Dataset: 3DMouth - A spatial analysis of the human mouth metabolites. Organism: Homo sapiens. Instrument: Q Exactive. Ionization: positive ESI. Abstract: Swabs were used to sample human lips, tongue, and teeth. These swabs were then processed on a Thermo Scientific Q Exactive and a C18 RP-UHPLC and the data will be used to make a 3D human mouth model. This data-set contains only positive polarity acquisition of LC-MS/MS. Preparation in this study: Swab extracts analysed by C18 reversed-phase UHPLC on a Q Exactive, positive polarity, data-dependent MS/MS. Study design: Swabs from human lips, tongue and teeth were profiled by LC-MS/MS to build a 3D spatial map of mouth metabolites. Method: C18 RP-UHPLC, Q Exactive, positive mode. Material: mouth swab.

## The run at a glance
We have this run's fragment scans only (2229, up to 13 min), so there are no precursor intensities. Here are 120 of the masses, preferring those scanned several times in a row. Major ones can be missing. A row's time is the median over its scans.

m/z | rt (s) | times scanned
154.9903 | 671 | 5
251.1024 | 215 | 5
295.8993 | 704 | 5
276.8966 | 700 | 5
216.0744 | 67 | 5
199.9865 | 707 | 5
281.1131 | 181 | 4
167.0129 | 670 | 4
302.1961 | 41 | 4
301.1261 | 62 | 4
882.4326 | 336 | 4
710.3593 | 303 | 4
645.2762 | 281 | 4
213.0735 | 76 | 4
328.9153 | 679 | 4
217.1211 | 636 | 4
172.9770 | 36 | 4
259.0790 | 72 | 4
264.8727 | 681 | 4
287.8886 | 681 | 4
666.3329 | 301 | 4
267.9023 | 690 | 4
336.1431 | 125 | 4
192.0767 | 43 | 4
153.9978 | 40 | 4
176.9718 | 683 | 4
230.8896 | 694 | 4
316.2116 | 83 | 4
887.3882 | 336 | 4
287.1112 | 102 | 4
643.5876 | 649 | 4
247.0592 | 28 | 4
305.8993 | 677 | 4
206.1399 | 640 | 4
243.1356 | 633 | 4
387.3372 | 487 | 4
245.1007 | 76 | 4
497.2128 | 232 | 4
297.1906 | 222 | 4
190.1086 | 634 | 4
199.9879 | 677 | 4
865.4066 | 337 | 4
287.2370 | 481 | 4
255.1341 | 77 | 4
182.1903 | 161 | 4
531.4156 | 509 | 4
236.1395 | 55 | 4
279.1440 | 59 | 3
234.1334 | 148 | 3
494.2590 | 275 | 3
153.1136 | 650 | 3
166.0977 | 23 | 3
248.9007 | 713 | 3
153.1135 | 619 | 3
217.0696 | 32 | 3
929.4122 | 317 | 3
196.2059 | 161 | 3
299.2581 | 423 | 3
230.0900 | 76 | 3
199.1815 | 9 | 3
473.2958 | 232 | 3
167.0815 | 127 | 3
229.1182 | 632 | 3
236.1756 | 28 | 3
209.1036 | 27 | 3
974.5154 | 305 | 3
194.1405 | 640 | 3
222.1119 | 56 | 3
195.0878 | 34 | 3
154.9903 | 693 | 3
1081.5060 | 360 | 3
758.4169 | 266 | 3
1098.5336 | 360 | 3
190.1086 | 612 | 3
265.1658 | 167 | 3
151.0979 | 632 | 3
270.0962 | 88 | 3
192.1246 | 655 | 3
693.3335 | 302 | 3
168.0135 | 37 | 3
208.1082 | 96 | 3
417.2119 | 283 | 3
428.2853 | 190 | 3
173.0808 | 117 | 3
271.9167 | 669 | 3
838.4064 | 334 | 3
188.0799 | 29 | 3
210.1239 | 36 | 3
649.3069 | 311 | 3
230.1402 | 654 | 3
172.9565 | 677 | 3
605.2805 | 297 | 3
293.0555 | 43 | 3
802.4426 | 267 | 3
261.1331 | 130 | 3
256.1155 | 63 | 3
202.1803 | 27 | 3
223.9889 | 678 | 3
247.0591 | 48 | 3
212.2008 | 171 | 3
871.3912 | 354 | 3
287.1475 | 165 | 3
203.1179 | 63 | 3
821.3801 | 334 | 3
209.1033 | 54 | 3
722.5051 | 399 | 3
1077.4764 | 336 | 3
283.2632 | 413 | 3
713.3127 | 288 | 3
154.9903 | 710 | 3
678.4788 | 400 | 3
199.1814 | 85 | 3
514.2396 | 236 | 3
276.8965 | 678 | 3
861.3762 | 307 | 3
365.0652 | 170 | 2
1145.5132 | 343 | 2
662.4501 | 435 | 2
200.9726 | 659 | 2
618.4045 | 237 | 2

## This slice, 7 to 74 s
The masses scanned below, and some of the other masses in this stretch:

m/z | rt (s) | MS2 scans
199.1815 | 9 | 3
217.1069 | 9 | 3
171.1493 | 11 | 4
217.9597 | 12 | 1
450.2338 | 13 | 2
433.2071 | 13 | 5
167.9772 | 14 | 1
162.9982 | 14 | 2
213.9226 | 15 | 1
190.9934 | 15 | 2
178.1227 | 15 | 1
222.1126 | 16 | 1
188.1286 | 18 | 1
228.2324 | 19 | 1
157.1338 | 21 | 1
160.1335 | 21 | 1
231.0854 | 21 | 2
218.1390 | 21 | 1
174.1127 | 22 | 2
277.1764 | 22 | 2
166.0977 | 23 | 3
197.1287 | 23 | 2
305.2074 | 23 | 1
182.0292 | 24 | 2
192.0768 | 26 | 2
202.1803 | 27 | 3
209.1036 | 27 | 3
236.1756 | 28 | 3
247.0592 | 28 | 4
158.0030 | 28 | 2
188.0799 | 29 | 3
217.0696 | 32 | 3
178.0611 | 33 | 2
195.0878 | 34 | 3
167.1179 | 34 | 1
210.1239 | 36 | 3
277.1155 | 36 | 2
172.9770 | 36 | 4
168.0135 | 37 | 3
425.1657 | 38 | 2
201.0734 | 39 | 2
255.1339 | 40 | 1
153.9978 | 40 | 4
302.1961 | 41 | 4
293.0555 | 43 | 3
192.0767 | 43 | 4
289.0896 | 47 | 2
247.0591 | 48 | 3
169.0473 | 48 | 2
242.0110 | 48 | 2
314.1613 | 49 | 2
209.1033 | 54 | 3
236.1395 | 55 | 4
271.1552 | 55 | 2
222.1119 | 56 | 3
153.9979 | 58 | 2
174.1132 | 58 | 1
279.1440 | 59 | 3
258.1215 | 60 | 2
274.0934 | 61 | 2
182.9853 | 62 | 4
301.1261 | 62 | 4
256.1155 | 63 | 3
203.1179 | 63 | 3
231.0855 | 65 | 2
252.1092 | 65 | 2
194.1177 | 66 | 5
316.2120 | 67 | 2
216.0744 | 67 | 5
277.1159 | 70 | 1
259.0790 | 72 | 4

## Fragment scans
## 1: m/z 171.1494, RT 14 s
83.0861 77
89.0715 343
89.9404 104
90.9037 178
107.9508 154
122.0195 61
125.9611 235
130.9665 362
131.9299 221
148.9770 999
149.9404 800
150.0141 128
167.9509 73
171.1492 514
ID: Tentative composition C9H19N2O+. This scan alone may not settle the call. Much of the strong signal is not assigned to this ion.

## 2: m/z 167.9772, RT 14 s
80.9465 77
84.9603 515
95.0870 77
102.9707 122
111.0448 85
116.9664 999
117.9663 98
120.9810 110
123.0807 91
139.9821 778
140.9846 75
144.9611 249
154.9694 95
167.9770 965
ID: Likely inorganic or metal-containing ion. Estimated probability 0.80.

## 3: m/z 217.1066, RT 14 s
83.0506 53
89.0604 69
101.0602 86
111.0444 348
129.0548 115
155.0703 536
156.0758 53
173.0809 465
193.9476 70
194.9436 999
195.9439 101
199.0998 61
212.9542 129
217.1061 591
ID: The ion is C10H17O5+. This scan alone may not settle the call. Estimated probability 0.97.

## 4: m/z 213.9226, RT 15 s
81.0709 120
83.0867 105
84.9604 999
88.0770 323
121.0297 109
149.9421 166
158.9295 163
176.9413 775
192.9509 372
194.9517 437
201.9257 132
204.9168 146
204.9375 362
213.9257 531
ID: Likely inorganic or metal-containing ion. This scan alone may not settle the call. Estimated probability 0.78.

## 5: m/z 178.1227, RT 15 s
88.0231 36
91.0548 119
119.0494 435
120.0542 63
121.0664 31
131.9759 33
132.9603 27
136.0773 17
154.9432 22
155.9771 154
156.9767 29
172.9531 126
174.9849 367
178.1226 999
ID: Neutral losses: C3H9N to 119.0494. Fragment formulas: 121.0664 C8H9O+, 119.0494 C8H7O+, 91.0548 C7H7+. Tentative composition C11H16NO+.

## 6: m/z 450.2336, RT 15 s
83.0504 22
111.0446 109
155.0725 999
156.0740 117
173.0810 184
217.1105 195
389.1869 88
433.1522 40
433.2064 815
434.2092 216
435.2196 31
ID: Neutral losses: NH3 to 433.2064. Likely 1,4,7,14,17,20-hexaoxacyclohexacosane-8,13,21,26-tetrone, O=C1CCCCC(=O)OCCOCCOC(=O)CCCCC(=O)OCCOCCO1 (C20H32O10, [M+NH4]+). Estimated probability 0.74. Class: Carboxylic acids and derivatives.
Chance of each structure for C20H32O10 [M+NH4]+: 74% 1,4,7,14,17,20-hexaoxacyclohexacosane-8,13,21,26-tetrone, O=C1CCCCC(=O)OCCOCCOC(=O)CCCCC(=O)OCCOCCO1; 26% something else

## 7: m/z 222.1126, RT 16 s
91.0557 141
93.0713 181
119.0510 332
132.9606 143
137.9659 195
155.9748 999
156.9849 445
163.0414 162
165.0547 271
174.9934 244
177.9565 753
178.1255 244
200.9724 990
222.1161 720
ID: Neutral losses: C5H7NO3 to 93.0713. Fragments with one fitting formula: 93.0713 C7H9+. No confident formula. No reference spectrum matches.

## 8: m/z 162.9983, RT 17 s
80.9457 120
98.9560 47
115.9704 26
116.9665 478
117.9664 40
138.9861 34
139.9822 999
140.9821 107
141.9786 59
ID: Likely inorganic or metal-containing ion. Estimated probability 0.80.

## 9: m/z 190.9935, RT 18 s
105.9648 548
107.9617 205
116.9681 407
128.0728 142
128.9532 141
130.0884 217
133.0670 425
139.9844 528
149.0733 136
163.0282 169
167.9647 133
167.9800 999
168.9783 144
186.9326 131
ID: Likely inorganic or metal-containing ion. This scan alone may not settle the call. Estimated probability 0.78.

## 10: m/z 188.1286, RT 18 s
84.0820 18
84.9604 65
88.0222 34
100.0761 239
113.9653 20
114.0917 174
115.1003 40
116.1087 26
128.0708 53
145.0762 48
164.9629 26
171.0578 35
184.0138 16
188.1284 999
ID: Peaks explained: 128.0708 C6H10NO2+, 116.1087 C6H14NO+, 114.0917 C6H12NO+, 100.0761 C5H10NO+, 84.0820 C5H10N+. Tentative composition C9H18NO3+. Estimated probability 0.75.

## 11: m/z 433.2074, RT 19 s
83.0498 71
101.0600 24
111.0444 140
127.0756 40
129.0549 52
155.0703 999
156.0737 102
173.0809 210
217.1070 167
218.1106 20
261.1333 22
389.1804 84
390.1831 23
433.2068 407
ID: [M+H]+ of C20H32O10; best candidate, uncertain: 1,4,7,14,17,20-hexaoxacyclohexacosane-8,13,21,26-tetrone, O=C1CCCCC(=O)OCCOCCOC(=O)CCCCC(=O)OCCOCCO1. Estimated probability 0.67. Class: Carboxylic acids and derivatives.
Chance of each structure for C20H32O10 [M+H]+: 67% 1,4,7,14,17,20-hexaoxacyclohexacosane-8,13,21,26-tetrone, O=C1CCCCC(=O)OCCOCCOC(=O)CCCCC(=O)OCCOCCO1; 33% something else

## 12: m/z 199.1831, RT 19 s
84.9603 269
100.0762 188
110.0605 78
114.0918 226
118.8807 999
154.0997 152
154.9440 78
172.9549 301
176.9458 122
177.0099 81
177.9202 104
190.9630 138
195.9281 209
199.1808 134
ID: No confident formula. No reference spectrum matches.

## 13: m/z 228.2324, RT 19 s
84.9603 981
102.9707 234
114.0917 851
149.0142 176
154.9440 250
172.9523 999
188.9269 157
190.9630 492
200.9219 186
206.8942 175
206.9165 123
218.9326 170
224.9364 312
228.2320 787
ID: Tentative composition C14H30NO+. This scan alone may not settle the call. Much of the strong signal is not assigned to this ion.

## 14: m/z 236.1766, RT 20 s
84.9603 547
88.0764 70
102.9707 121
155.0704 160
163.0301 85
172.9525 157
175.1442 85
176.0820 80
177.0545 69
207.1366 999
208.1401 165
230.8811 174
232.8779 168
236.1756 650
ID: Tentative composition C13H22N3O+.

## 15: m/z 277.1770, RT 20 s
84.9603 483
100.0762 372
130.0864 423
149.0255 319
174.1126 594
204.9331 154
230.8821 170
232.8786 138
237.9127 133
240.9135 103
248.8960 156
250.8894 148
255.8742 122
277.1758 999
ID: The ion is C12H25N2O5+. This scan alone may not settle the call.

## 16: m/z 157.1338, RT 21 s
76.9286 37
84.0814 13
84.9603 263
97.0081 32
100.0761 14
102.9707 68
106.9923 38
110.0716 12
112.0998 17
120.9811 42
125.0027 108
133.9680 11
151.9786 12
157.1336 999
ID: Tentative composition C8H17N2O+.

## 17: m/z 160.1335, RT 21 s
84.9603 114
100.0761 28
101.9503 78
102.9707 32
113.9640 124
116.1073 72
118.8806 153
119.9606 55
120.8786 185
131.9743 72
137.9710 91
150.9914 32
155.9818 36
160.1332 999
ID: Assigned product ions: 116.1073 C6H14NO+, 100.0761 C5H10NO+. The ion is C8H18NO2+.

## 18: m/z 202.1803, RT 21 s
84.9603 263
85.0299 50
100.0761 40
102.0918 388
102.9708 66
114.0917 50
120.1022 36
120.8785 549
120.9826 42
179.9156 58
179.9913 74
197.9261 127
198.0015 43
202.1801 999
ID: The ion is C11H24NO2+.

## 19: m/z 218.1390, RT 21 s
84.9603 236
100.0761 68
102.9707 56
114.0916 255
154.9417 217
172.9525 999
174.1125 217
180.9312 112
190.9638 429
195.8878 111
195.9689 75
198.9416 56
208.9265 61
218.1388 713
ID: The ion is C10H20NO4+. This scan alone may not settle the call. Much of the strong signal is not assigned to this ion.

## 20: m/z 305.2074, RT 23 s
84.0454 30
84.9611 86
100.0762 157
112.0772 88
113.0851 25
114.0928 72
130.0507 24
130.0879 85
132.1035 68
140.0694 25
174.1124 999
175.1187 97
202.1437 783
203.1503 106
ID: Tentative composition C14H29N2O5+. Estimated probability 0.55.

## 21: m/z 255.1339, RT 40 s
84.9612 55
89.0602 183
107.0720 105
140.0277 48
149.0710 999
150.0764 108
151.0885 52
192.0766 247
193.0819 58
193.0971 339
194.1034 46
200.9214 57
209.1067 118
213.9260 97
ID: Likely formula C12H18N2O4 ([M+H]+, ion C12H19N2O4+). Estimated probability 0.90. Class: Benzene and substituted derivatives.
Chance of each structure for C12H18N2O4 [M+H]+: 18% Cc1ccc(NC(=O)OCCOCCO)cc1N; 13% Cc1ccc(N)cc1NC(=O)OCCOCCO; 69% something else

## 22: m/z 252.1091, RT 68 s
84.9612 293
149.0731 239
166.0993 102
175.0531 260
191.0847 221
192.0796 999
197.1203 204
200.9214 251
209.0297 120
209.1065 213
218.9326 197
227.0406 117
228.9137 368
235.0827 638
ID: Neutral losses: NH3 to 235.0827. Tentative composition C10H14N5O3+. This scan alone may not settle the call. Much of the strong signal is not assigned to this ion.

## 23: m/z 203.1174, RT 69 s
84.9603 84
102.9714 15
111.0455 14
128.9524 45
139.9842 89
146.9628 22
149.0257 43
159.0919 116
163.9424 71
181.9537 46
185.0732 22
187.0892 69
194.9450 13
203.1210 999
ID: The ion is C12H15N2O+. This scan alone may not settle the call.

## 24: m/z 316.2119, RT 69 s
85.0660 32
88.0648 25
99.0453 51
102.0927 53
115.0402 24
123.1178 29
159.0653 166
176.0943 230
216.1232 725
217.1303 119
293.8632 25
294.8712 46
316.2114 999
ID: Assigned product ions: 216.1232 C10H18NO4+, 159.0653 C7H11O4+, 123.1178 C9H15+, 102.0927 C5H12NO+, 99.0453 C5H7O2+, 85.0660 C5H9O+. [M+H]+ of C16H29NO5; best candidate, uncertain: COC(=O)CCC(=O)OCCN1C(C)(C)CC(O)CC1(C)C. Estimated probability 0.64.
Chance of each structure for C16H29NO5 [M+H]+: 64% COC(=O)CCC(=O)OCCN1C(C)(C)CC(O)CC1(C)C; 6% C=C(CC(=O)OC)OOCCN1C(C)(C)CC(O)CC1(C)C; 3% COC(=O)CCC(=O)OCCN1C(C)(C)CCC(O)C1(C)C; 27% something else

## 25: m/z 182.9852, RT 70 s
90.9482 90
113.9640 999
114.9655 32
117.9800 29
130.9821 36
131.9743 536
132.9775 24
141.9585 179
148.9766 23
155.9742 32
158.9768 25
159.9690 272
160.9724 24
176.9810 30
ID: Likely inorganic or metal-containing ion. Estimated probability 0.80.

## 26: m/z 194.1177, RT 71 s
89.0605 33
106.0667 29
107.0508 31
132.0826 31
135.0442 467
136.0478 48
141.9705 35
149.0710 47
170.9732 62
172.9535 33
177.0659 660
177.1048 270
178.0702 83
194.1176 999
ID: Neutral losses: C3H9N to 135.0442. Assigned ions: 135.0442 C8H7O2+, 132.0826 C9H10N+, 107.0508 C7H7O+, 106.0667 C7H8N+. The ion is C11H16NO2+.

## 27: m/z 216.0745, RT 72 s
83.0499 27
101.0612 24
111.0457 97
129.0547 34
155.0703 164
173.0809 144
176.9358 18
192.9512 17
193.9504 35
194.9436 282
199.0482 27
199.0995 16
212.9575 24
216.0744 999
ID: The ion is C9H11N3NaO2+. Another ion of the same compound would help confirm this.

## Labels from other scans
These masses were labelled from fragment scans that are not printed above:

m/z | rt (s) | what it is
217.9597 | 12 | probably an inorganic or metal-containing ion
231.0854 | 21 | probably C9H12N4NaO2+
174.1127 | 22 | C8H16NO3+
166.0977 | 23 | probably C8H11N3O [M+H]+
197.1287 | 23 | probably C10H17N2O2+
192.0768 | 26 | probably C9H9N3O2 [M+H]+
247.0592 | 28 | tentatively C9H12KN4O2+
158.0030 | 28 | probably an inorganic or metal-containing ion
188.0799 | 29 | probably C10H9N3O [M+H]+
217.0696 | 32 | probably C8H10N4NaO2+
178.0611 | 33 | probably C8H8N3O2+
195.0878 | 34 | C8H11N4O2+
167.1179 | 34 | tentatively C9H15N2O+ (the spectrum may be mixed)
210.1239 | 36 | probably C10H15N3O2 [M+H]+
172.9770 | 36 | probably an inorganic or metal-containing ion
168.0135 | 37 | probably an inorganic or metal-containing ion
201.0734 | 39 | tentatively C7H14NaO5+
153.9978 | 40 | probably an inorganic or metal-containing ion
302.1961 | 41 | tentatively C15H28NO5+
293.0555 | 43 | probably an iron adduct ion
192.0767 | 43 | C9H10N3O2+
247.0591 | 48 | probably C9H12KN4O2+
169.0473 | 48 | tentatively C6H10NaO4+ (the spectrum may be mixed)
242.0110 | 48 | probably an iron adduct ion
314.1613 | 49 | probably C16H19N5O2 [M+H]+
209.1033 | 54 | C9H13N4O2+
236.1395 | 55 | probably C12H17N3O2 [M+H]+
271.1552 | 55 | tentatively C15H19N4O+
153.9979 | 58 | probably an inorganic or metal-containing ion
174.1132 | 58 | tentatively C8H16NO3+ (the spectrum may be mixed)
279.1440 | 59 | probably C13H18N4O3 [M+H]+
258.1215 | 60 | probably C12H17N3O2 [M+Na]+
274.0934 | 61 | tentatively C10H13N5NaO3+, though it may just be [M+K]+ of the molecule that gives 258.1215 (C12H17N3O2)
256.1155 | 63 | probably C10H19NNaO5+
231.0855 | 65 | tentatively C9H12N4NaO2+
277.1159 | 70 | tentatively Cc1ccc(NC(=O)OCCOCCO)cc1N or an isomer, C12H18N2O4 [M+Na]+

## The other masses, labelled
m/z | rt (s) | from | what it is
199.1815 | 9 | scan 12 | unknown
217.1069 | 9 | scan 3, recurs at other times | probably C10H17O5+ (perhaps background, or a peak's tail)
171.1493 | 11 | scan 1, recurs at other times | tentatively C9H19N2O+ (the spectrum may be mixed) (perhaps background, or a peak's tail)
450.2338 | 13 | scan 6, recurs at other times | likely 1,4,7,14,17,20-hexaoxacyclohexacosane-8,13,21,26-tetrone, C20H32O10 [M+NH4]+, usually a lab contaminant (perhaps background, or a peak's tail)
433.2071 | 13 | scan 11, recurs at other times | tentatively 1,4,7,14,17,20-hexaoxacyclohexacosane-8,13,21,26-tetrone, C20H32O10 [M+H]+, usually a lab contaminant (perhaps background, or a peak's tail)
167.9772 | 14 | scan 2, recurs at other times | probably an inorganic or metal-containing ion (perhaps background, or a peak's tail)
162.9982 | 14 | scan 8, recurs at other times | probably an inorganic or metal-containing ion (perhaps background, or a peak's tail)
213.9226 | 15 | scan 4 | probably an inorganic or metal-containing ion
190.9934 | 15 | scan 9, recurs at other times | probably an inorganic or metal-containing ion (perhaps background, or a peak's tail)
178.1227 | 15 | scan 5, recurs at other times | tentatively C11H16NO+ (perhaps background, or a peak's tail)
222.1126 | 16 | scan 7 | unknown
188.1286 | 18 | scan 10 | tentatively C9H18NO3+
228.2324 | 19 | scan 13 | tentatively C14H30NO+ (the spectrum may be mixed)
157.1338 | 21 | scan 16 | tentatively C8H17N2O+
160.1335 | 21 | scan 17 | probably C8H18NO2+
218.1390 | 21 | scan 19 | probably C10H20NO4+ (the spectrum may be mixed)
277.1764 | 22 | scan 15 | probably C12H25N2O5+
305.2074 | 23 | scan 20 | tentatively C14H29N2O5+
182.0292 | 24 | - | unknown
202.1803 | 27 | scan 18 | probably C11H24NO2+
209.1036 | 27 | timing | probably [M+NH4]+ of the molecule that gives 192.0768 (C9H9N3O2)
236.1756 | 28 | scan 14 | tentatively C13H22N3O+
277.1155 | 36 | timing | probably [M+Na]+ of the molecule that gives 255.1339 (C12H18N2O4)
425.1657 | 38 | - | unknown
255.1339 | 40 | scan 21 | probably C12H18N2O4 [M+H]+
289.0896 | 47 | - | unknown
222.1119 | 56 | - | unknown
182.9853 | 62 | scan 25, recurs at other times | probably an inorganic or metal-containing ion (perhaps background, or a peak's tail)
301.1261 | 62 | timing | probably [M+Na]+ of the molecule that gives 279.1440 (C13H18N4O3)
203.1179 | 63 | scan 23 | probably C12H15N2O+
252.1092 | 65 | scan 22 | tentatively C10H14N5O3+ (the spectrum may be mixed)
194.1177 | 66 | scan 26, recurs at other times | probably C11H16NO2+ (perhaps background, or a peak's tail)
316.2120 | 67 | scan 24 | tentatively COC(=O)CCC(=O)OCCN1C(C)(C)CC(O)CC1(C)C, C16H29NO5 [M+H]+, usually a lab contaminant
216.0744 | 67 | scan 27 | probably C9H11N3NaO2+
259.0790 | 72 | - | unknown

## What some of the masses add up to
- At 26 s, 2 masses probably come from one molecule, C9H9N3O2: 192.0768 [M+H]+ and 209.1036 [M+NH4]+.
- At 40 s, 2 masses probably come from one molecule, C12H18N2O4: 255.1339 [M+H]+ and 277.1155 [M+Na]+.
- At 59 s, 2 masses probably come from one molecule, C13H18N4O3: 279.1440 [M+H]+ and 301.1261 [M+Na]+.